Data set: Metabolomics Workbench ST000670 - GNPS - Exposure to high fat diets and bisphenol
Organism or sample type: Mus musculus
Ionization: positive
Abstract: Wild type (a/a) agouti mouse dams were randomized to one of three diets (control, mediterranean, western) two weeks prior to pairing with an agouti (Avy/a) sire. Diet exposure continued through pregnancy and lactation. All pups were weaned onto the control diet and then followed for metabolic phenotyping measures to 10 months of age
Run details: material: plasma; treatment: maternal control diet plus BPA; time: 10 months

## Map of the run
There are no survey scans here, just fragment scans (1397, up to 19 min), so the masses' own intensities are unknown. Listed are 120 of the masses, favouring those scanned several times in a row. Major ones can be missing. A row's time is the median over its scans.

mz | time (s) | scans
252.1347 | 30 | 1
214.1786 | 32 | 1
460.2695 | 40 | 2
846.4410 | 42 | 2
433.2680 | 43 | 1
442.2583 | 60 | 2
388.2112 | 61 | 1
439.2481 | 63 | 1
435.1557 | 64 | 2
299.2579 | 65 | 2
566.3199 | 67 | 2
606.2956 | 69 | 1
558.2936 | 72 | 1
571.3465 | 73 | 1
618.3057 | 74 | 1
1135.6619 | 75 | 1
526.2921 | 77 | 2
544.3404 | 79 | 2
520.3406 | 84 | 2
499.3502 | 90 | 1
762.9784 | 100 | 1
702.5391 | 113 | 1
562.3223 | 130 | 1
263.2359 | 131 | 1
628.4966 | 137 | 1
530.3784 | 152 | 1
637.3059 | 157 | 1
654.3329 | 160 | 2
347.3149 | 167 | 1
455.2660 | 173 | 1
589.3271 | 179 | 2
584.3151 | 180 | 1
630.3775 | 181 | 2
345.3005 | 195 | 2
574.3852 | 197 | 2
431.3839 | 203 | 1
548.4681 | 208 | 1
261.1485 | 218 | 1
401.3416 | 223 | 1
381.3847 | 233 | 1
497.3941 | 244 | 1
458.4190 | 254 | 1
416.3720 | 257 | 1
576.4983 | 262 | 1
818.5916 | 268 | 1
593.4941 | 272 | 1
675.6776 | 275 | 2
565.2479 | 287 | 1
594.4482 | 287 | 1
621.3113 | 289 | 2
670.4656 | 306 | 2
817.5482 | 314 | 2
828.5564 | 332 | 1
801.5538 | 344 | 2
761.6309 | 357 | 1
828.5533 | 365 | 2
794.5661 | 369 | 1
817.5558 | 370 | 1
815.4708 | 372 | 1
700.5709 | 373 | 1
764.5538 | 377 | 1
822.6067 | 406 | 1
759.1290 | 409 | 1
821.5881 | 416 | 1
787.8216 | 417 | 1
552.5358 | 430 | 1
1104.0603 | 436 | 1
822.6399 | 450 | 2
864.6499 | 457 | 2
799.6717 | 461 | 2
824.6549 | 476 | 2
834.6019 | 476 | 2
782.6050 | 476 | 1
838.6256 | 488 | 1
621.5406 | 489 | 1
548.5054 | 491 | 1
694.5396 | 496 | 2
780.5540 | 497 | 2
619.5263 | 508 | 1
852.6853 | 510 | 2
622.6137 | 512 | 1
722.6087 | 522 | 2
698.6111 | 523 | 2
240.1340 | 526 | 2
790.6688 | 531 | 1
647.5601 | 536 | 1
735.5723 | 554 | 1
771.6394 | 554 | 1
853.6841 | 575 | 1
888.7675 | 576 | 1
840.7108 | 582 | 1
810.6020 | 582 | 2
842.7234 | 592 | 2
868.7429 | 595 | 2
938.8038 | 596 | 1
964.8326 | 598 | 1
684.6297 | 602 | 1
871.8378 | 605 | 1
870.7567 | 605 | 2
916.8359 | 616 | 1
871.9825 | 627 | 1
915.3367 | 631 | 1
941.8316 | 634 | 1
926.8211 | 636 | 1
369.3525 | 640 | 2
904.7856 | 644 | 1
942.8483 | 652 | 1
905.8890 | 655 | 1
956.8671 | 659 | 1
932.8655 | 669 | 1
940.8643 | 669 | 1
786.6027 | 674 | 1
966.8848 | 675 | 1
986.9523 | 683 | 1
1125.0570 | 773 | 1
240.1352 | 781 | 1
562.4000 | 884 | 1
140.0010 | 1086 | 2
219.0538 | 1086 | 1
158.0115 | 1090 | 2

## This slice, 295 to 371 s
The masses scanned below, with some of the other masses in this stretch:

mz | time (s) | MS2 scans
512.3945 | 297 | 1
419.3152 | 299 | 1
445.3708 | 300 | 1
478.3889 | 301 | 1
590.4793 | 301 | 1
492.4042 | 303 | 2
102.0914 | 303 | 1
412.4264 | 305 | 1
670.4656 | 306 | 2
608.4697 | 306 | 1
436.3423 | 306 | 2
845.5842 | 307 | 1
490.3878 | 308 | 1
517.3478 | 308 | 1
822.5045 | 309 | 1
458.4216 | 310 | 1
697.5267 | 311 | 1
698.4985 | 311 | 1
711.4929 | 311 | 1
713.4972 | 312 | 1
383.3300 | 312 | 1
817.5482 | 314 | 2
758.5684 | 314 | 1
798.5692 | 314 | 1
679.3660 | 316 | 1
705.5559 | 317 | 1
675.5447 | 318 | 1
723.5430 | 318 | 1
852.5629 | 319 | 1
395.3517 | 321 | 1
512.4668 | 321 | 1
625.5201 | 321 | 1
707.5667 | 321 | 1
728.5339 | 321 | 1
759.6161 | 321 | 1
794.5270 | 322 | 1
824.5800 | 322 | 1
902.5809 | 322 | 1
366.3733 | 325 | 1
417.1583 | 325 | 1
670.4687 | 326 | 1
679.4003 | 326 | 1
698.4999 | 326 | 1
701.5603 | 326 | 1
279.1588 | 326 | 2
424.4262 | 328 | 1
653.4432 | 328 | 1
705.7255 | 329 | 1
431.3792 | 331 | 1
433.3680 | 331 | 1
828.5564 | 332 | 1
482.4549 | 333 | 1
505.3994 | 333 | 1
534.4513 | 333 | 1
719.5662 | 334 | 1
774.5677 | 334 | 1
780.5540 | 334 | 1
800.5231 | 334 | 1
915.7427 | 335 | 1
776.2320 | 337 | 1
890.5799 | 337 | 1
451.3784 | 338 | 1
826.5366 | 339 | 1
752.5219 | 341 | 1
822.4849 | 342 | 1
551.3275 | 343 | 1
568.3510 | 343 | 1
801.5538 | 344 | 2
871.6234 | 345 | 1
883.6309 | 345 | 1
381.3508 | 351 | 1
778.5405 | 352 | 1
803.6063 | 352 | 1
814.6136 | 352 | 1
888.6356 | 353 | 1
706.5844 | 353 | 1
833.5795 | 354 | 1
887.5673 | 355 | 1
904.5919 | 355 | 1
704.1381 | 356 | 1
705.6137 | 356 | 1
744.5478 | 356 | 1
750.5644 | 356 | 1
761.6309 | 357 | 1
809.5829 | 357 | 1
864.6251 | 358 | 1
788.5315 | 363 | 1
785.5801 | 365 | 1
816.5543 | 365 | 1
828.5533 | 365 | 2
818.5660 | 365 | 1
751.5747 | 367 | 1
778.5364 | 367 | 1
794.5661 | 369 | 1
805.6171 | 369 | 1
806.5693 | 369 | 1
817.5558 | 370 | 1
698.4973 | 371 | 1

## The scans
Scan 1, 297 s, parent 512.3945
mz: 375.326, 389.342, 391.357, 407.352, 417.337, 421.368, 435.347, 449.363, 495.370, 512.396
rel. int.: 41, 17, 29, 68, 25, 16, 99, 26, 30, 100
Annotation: C29H54NO6+; most likely C29H50O6 as [M+NH4]+. No structure assigned. Confidence 0.95.
Peaks: 375.326 C25H43O2+; 389.342 C26H45O2+; 391.357 C26H47O2+; 407.352 C26H47O3+; 417.337 C27H45O3+; 421.368 C27H49O3+; 435.347 C27H47O4+; 449.363 C28H49O4+; 495.370 C29H51O6+; 512.396 C29H54NO6+ (precursor)

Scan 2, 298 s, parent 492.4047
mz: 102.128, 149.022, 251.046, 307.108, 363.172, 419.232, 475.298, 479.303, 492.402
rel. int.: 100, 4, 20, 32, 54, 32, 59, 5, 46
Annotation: Tentative composition C30H54NO4+. The call may need more than this one scan. Some main peaks are unassigned, so the spectrum may be mixed.

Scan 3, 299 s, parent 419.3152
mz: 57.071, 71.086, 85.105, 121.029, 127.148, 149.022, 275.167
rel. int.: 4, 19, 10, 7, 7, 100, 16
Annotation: Ion formula C26H43O4+; adduct and structure open. A better scan would help confirm this.

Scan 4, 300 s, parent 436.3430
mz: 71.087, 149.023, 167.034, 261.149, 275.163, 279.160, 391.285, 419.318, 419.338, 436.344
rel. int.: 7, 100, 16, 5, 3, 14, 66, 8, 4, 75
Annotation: C26H46NO4+; most likely C26H42O4 as [M+NH4]+. No structure assigned. Confidence 0.94.
Peaks: 71.087 C5H11+; 149.023 C8H5O3+; 167.034 C8H7O4+; 279.160 C16H23O4+; 391.285 C24H39O4+; 419.318 C26H43O4+; 436.344 C26H46NO4+ (precursor)

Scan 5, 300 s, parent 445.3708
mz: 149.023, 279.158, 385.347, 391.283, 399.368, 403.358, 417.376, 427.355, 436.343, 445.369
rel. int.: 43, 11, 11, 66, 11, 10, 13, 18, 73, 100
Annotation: Tentative composition C29H49O3+. A better scan would help confirm this.

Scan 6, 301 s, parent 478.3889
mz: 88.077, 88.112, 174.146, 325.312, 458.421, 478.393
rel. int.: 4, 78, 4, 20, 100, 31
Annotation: Tentative composition C29H52NO4+. A better scan would help confirm this.

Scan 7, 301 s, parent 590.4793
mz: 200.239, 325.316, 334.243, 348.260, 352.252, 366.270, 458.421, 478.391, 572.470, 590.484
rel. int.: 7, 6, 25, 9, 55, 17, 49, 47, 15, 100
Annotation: Tentative composition C33H68NO5S+. A better scan would help confirm this. Confidence 0.76.
Candidates for C33H67NO5S [M+H]+, with the chance of each: 2-(hexadecanoylamino)-3-hydroxyheptadecane-1-sulfonic acid, CCCCCCCCCCCCCCCC(=O)NC(CS(=O)(=O)O)C(O)CCCCCCCCCCCCCC: 0.15; 3-hydroxy-2-(pentadecanoylamino)octadecane-1-sulfonic acid, CCCCCCCCCCCCCCCC(O)C(CS(=O)(=O)O)NC(=O)CCCCCCCCCCCCCC: 0.04; none of these: 0.81
Peaks: 334.243 C17H36NO3S+; 352.252 C17H38NO4S+; 458.421 C27H56NO4+; 478.391 C26H56NO4S+; 572.470 C33H66NO4S+; 590.484 C33H68NO5S+ (precursor)

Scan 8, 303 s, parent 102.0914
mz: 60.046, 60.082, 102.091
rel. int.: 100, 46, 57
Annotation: Tentative composition C5H12NO+.

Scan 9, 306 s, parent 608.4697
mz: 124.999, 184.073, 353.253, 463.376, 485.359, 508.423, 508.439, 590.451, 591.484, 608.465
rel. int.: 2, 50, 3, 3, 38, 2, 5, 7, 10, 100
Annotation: Likely the lipid PC O-24:0 (C32H66NO7P, [M+H]+). Confidence 0.79.
Peaks: 124.999 C2H6O4P+; 184.073 C5H15NO4P+; 463.376 C29H51O4+; 485.359 C24H54O7P+; 508.439 C31H58NO4+; 590.451 C32H65NO6P+; 608.465 C32H67NO7P+ (precursor)

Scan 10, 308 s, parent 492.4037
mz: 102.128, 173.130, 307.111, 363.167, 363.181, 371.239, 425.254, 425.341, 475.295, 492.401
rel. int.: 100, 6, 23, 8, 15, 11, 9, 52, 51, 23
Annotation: Tentative composition C30H54NO4+. A better scan would help confirm this. Confidence 0.71.
Peaks: 102.128 C6H16N+; 425.341 C29H45O2+; 492.401 C30H54NO4+ (precursor)

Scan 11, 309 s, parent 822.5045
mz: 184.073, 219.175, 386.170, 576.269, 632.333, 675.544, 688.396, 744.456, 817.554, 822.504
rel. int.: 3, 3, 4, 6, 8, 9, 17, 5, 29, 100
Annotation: Tentative composition C48H69N3NaO7+. This ion alone may not settle the call. Confidence 0.65.
Peaks: 219.175 C15H23O+; 744.456 C42H63N3NaO7+; 822.504 C48H69N3NaO7+ (precursor)

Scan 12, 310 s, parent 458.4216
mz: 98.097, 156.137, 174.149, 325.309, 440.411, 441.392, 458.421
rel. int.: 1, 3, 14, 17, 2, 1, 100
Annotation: Ion formula C27H56NO4+; adduct and structure open. Confidence 0.99.
Peaks: 174.149 C9H20NO2+; 325.309 C21H41O2+; 440.411 C27H54NO3+; 458.421 C27H56NO4+ (precursor)

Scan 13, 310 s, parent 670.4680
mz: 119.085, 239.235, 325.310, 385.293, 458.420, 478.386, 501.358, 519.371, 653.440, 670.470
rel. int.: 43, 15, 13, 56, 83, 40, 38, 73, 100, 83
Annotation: Tentative composition C40H64NO7+. Confidence 0.62.
Peaks: 119.085 C9H11+; 325.310 C21H41O2+; 385.293 C22H41O5+; 458.420 C27H56NO4+; 501.358 C31H49O5+; 653.440 C40H61O7+; 670.470 C40H64NO7+ (precursor)

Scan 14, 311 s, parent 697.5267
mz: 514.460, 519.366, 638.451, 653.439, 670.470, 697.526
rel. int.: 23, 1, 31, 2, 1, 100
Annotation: [M+Na]+ of SM 32:1;O2, C37H75N2O6P. Confidence 0.95.
Peaks: 638.451 C34H66NNaO6P+; 697.526 C37H75N2NaO6P+ (precursor)

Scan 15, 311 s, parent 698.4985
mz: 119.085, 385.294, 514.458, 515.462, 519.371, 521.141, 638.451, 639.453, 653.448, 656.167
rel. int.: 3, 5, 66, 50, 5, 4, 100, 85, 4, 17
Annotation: Formula candidates: C42H68NO7+ 0.17. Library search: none.

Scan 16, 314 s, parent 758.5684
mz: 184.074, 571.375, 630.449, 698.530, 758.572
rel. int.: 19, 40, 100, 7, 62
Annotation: C42H81NO8P+; most likely C42H80NO8P as [M+H]+. No structure assigned. Confidence 0.86. Class: Glycerophospholipids.
Peaks: 184.074 C5H15NO4P+; 571.375 C31H56O7P+; 630.449 C34H65NO7P+; 758.572 C42H81NO8P+ (precursor)

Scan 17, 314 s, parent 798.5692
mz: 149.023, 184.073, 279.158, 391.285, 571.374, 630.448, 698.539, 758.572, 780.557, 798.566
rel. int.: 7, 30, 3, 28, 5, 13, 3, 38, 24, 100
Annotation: C44H81NO9P+; most likely C44H80NO9P as [M+H]+. No structure assigned. Confidence 0.91. Class: Glycerophospholipids.
Peaks: 149.023 C8H5O3+; 184.073 C5H15NO4P+; 279.158 C16H23O4+; 391.285 C24H39O4+; 571.374 C31H56O7P+; 630.448 C34H65NO7P+; 698.539 C43H72NO6+; 780.557 C44H79NO8P+; 798.566 C44H81NO9P+ (precursor)

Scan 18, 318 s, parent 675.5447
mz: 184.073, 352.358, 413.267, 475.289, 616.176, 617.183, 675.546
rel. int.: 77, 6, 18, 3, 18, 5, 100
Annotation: Level 3: SM 32:1;O2 | C37H75N2O6P | [M+H]+.
Peaks: 184.073 C5H15NO4P+; 352.358 C23H46NO+; 675.546 C37H76N2O6P+ (precursor)

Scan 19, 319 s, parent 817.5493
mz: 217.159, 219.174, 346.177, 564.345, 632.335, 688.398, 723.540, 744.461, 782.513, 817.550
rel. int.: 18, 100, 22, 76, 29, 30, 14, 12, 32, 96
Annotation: C48H73N4O7+; most likely C48H69N3O7 as [M+NH4]+. No structure assigned. Confidence 0.74. Class: Benzene and substituted derivatives.
Candidates for C48H69N3O7 [M+NH4]+, with the chance of each: CC(C)(C)c1cc(Cn2c(=O)n(Cc3cc(C(C)(C)C)c(O)c(C(C)(C)C)c3)c(=O)n(C(O)c3cc(C(C)(C)C)c(O)c(C(C)(C)C)c3)c2=O)cc(C(C)(C)C)c1O (in silico): 0.12; CC(C)(C)c1cc(Cn2c(=O)n(Cc3cc(C(C)(C)C)c(O)c(C(C)(C)C)c3)c(=O)n(Cc3cc(C(C)(C)C)c(O)c(C(C)(C)CO)c3)c2=O)cc(C(C)(C)C)c1O (in silico): 0.04; none of these: 0.84
Peaks: 217.159 C15H21O+; 219.174 C15H23O+; 346.177 C18H24N3O4+; 564.345 C33H46N3O5+; 632.335 C36H46N3O7+; 688.398 C40H54N3O7+; 744.461 C44H62N3O7+; 782.513 C48H68N3O6+; 817.550 C48H73N4O7+ (precursor)

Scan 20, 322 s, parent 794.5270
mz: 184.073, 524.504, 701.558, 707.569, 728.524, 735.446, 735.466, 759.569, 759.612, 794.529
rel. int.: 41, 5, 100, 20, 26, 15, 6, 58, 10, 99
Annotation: Tentative composition C42H78NNaO9P+. This ion alone may not settle the call.

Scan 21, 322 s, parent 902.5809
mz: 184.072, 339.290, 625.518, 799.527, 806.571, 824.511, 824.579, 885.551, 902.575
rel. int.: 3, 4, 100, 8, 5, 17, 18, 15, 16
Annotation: PI 38:5, C47H81O13P, [M+NH4]+; phosphatidylinositol by its class-specific fragments.
Peaks: 339.290 C21H39O3+; 806.571 C46H81NO8P+; 824.579 C46H83NO9P+; 885.551 C47H82O13P+; 902.575 C47H85NO13P+ (precursor)

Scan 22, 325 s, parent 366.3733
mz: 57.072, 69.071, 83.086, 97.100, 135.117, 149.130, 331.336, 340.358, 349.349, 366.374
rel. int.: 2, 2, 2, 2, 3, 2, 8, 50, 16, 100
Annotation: Ion formula C24H48NO+; adduct and structure open. Confidence 0.95.
Peaks: 69.071 C5H9+; 83.086 C6H11+; 97.100 C7H13+; 135.117 C10H15+; 331.336 C24H43+; 340.358 C22H46NO+; 349.349 C24H45O+; 366.374 C24H48NO+ (precursor)

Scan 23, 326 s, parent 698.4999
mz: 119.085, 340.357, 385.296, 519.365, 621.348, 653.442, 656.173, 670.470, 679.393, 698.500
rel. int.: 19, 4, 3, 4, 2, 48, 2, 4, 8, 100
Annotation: Losses from the precursor: C2H7N to 653.442. Small ions: 119.085 C9H11+. Formula candidates: C42H68NO7+ 0.50. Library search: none.

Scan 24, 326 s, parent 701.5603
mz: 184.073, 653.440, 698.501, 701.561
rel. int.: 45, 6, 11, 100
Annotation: [M+H]+ of SM 34:2;O2, C39H77N2O6P (rule-based lipid annotation).
Peaks: 184.073 C5H15NO4P+; 701.561 C39H78N2O6P+ (precursor)

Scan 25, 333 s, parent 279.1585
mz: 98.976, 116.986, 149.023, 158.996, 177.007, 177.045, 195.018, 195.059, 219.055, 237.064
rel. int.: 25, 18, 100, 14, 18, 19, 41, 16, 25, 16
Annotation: C16H23O4+; most likely C16H22O4 as [M+H]+. No structure assigned. Some main peaks are unassigned, so the spectrum may be mixed.

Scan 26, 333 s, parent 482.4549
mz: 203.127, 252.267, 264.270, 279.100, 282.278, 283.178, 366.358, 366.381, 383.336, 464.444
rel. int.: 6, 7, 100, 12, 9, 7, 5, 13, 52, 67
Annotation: Lipid: Cer 18:1;O2/12:0 (C30H59NO3, [M+H]+).
Peaks: 252.267 C17H34N+; 264.270 C18H34N+; 282.278 C18H36NO+; 464.444 C30H58NO2+

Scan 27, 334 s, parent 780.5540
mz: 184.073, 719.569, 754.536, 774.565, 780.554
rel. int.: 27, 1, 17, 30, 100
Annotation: PC 36:5, C44H78NO8P, [M+H]+; phosphatidylcholine by its class-specific fragments. Only the total of carbons and double bonds is known.
Peaks: 184.073 C5H15NO4P+; 754.536 C42H77NO8P+; 780.554 C44H79NO8P+ (precursor)

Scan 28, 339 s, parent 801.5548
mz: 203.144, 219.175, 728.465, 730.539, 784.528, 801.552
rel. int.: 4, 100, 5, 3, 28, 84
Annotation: Tentatively Irganox 3114, CC(C)(C)c1cc(Cn2c(=O)n(Cc3cc(C(C)(C)C)c(O)c(C(C)(C)C)c3)c(=O)n(Cc3cc(C(C)(C)C)c(O)c(C(C)(C)C)c3)c2=O)cc(C(C)(C)C)c1O (C48H69N3O6, [M+NH4]+). Confidence 0.66.
Candidates for C48H69N3O6 [M+NH4]+, with the chance of each: Irganox 3114, CC(C)(C)c1cc(Cn2c(=O)n(Cc3cc(C(C)(C)C)c(O)c(C(C)(C)C)c3)c(=O)n(Cc3cc(C(C)(C)C)c(O)c(C(C)(C)C)c3)c2=O)cc(C(C)(C)C)c1O: 0.66; none of these: 0.34
Peaks: 219.175 C15H23O+; 728.465 C44H62N3O6+; 784.528 C48H70N3O6+; 801.552 C48H73N4O6+ (precursor)

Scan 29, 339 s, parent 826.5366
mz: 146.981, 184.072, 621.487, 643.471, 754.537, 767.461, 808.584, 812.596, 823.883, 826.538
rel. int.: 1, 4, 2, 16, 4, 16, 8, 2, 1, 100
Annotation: C46H78NNaO8P+; most likely C46H78NO8P as [M+Na]+. No structure assigned. Confidence 0.97.
Peaks: 146.981 C2H5NaO4P+; 767.461 C43H69NaO8P+; 826.538 C46H78NNaO8P+ (precursor)

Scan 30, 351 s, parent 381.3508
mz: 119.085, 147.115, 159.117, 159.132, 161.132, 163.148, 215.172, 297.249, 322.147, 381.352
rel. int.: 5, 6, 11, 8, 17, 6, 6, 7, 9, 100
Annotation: Small ions: 163.148 C12H19+, 161.132 C12H17+, 159.117 C12H15+, 119.085 C9H11+. Formula: undetermined. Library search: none.

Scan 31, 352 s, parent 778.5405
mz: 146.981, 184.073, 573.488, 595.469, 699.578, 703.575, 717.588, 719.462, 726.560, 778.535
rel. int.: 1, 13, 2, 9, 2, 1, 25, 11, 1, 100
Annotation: Tentative composition C44H77NO8P+. Confidence 0.70.
Peaks: 184.073 C5H15NO4P+; 573.488 C37H65O4+; 719.462 C41H68O8P+; 778.535 C44H77NO8P+ (precursor)

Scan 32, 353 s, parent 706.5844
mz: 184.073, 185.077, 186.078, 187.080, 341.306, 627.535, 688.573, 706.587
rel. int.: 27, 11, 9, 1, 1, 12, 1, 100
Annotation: Formula candidates: C38H81N3O6P+ 0.19. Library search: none.

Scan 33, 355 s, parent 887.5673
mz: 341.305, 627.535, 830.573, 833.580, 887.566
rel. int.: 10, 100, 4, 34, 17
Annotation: C47H84O13P+; most likely C47H83O13P as [M+H]+. No structure assigned. Confidence 0.98.
Peaks: 341.305 C21H41O3+; 627.535 C41H71O4+; 887.566 C47H84O13P+ (precursor)

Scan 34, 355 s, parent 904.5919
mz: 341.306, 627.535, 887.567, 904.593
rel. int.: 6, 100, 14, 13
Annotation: Elutes with scan 33, and the two masses fit one molecule, C47H83O13P, as [M+H]+ there and [M+NH4]+ here. The ion is then C47H87NO13P+.
Peaks: 341.306 C21H41O3+; 627.535 C41H71O4+; 887.567 C47H84O13P+; 904.593 C47H87NO13P+ (precursor)

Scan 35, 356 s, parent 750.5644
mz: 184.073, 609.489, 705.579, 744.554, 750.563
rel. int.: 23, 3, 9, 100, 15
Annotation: Tentative composition C40H81NO9P+. Some main peaks are unassigned, so the spectrum may be mixed.

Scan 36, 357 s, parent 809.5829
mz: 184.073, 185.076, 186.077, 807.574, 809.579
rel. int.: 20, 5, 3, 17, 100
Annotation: Tentative composition C45H82N2O8P+.

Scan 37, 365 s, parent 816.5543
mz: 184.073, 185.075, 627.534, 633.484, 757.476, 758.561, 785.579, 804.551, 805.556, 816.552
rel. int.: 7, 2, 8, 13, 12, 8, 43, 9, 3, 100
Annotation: Tentative composition C45H80NNaO8P+. This ion alone may not settle the call.

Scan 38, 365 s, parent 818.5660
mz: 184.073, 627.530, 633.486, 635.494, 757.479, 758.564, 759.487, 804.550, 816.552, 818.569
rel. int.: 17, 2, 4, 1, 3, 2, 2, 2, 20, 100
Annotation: Tentative composition C47H81NO8P+. A better scan would help confirm this.

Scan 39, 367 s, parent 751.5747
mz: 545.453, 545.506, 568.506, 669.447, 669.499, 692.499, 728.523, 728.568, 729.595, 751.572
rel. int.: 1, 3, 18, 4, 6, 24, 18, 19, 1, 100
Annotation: C41H81N2NaO6P+; most likely C41H81N2O6P as [M+Na]+. No structure assigned. Confidence 0.96.
Peaks: 692.499 C38H72NNaO6P+; 751.572 C41H81N2NaO6P+ (precursor)

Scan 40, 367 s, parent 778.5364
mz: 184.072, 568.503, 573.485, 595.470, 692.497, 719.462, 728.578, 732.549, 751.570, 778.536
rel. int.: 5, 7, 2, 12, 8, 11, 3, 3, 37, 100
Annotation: Tentative composition C44H77NO8P+. Confidence 0.70.
Peaks: 184.072 C5H15NO4P+; 573.485 C37H65O4+; 692.497 C40H71NO6P+; 719.462 C41H68O8P+; 778.536 C44H77NO8P+ (precursor)

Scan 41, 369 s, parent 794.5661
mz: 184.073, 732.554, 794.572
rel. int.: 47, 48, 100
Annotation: Ion formula C45H81NO8P+; adduct and structure open.

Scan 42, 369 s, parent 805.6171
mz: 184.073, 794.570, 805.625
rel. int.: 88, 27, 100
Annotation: C47H86N2O6P+; most likely C47H85N2O6P as [M+H]+. No structure assigned. Confidence 0.87.
Peaks: 184.073 C5H15NO4P+; 805.625 C47H86N2O6P+ (precursor)

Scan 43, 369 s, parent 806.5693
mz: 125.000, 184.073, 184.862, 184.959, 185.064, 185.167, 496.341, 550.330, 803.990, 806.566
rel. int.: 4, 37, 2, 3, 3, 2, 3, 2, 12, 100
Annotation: PC 38:6, C46H80NO8P, [M+H]+; phosphatidylcholine by its class-specific fragments. Only the total of carbons and double bonds is known.
Peaks: 125.000 C2H6O4P+; 184.073 C5H15NO4P+; 550.330 C30H49NO6P+; 806.566 C46H81NO8P+ (precursor)

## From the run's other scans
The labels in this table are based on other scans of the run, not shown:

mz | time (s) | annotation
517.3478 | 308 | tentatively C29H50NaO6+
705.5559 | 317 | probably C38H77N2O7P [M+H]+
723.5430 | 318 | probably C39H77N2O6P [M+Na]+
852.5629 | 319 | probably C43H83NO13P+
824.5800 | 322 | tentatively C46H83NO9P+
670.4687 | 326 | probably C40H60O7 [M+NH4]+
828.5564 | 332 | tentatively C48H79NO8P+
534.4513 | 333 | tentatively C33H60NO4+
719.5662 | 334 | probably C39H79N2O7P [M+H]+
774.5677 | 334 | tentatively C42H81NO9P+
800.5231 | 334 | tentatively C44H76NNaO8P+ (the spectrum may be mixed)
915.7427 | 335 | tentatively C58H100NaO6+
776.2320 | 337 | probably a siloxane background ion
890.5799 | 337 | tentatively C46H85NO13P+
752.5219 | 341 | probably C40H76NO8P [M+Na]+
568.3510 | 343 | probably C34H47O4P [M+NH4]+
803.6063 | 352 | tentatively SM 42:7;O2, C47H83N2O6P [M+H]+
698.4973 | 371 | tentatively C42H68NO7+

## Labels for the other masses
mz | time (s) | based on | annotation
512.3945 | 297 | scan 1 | probably C29H50O6 [M+NH4]+
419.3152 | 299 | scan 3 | probably C26H43O4+
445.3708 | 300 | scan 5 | tentatively C29H49O3+
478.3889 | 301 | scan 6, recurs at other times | tentatively C29H52NO4+ (perhaps background, or a peak's tail)
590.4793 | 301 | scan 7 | tentatively C33H68NO5S+
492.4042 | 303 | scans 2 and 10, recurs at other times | tentatively C30H54NO4+ (the spectrum may be mixed) (perhaps background, or a peak's tail)
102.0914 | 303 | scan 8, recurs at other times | tentatively C5H12NO+ (perhaps background, or a peak's tail)
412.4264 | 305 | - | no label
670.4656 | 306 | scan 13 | tentatively C40H64NO7+
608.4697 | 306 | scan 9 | likely PC O-24:0, C32H66NO7P [M+H]+
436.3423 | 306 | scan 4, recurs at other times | probably C26H42O4 [M+NH4]+ (perhaps background, or a peak's tail)
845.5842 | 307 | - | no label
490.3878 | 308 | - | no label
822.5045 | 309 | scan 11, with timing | probably [M+Na]+ of the molecule that gives 817.5482 (C48H69N3O7)
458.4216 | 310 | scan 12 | C27H56NO4+
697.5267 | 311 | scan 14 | SM 32:1;O2, C37H75N2O6P [M+Na]+
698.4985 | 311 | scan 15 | no label
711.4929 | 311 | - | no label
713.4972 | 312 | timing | probably [M+K]+ of the molecule that gives 697.5267 (SM 32:1;O2)
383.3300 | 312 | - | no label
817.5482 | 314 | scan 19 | probably C48H69N3O7 [M+NH4]+
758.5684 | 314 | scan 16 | probably C42H80NO8P [M+H]+
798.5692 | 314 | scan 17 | probably C44H80NO9P [M+H]+
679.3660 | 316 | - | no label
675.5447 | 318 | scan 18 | SM 32:1;O2, C37H75N2O6P [M+H]+
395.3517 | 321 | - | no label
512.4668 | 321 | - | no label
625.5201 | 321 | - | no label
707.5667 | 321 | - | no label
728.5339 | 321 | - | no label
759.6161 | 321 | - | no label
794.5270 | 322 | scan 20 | tentatively C42H78NNaO9P+
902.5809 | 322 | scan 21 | PI 38:5, C47H81O13P [M+NH4]+
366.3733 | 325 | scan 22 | C24H48NO+
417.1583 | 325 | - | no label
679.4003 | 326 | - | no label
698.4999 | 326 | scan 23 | no label
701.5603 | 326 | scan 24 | SM 34:2;O2, C39H77N2O6P [M+H]+
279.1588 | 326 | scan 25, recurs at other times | probably C16H22O4 [M+H]+ (the spectrum may be mixed) (perhaps background, or a peak's tail)
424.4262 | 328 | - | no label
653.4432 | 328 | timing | probably [M+H]+ of the molecule that gives 670.4687 (C40H60O7)
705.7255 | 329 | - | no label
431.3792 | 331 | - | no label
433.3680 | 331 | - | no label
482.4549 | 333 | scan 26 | Cer 18:1;O2/12:0, C30H59NO3 [M+H]+
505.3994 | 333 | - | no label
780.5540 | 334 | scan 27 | PC 36:5, C44H78NO8P [M+H]+
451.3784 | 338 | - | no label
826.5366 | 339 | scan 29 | probably C46H78NO8P [M+Na]+
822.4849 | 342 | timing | probably [M+K]+ of the molecule that gives 801.5538 (tentatively Irganox 3114), usually a lab contaminant
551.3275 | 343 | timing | probably [M+H]+ of the molecule that gives 568.3510 (C34H47O4P)
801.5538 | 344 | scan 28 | tentatively Irganox 3114, C48H69N3O6 [M+NH4]+, usually a lab contaminant
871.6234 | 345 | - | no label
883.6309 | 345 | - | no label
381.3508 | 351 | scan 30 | no label
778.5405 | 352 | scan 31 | tentatively C44H77NO8P+
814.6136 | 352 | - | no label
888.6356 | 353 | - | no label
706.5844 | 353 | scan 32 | no label
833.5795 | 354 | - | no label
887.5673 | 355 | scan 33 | probably C47H83O13P [M+H]+
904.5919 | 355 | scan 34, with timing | probably [M+NH4]+ of the molecule that gives 887.5673 (C47H83O13P)
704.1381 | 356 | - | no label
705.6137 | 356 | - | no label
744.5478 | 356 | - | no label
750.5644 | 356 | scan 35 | tentatively C40H81NO9P+ (the spectrum may be mixed)
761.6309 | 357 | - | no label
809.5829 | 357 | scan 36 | tentatively C45H82N2O8P+
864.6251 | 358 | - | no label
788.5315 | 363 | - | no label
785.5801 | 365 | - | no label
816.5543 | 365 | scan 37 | tentatively C45H80NNaO8P+
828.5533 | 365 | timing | probably [M+Na]+ of the molecule that gives 806.5693 (PC 38:6)
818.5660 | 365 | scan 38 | tentatively C47H81NO8P+
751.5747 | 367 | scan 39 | probably C41H81N2O6P [M+Na]+
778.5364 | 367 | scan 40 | tentatively C44H77NO8P+
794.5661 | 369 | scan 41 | probably C45H81NO8P+
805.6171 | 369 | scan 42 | probably C47H85N2O6P [M+H]+
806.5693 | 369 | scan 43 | PC 38:6, C46H80NO8P [M+H]+
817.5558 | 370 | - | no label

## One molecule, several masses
- At 311 s, 2 masses probably come from one molecule, SM 32:1;O2 (C37H75N2O6P): 697.5267 [M+Na]+ and 713.4972 [M+K]+.
- At 314 s, 2 masses probably come from one molecule, C48H69N3O7: 817.5482 [M+NH4]+ and 822.5045 [M+Na]+.
- At 326 s, 2 masses probably come from one molecule, C40H60O7: 670.4687 [M+NH4]+ and 653.4432 [M+H]+.
- At 343 s, 2 masses probably come from one molecule, C34H47O4P: 568.3510 [M+NH4]+ and 551.3275 [M+H]+.
- At 344 s, 2 masses probably come from one molecule, tentatively Irganox 3114 (C48H69N3O6), usually a lab contaminant: 801.5538 [M+NH4]+ and 822.4849 [M+K]+.
- At 355 s, 2 masses probably come from one molecule, C47H83O13P: 887.5673 [M+H]+ and 904.5919 [M+NH4]+.
- At 369 s, 2 masses probably come from one molecule, PC 38:6 (C46H80NO8P): 806.5693 [M+H]+ and 828.5533 [M+Na]+.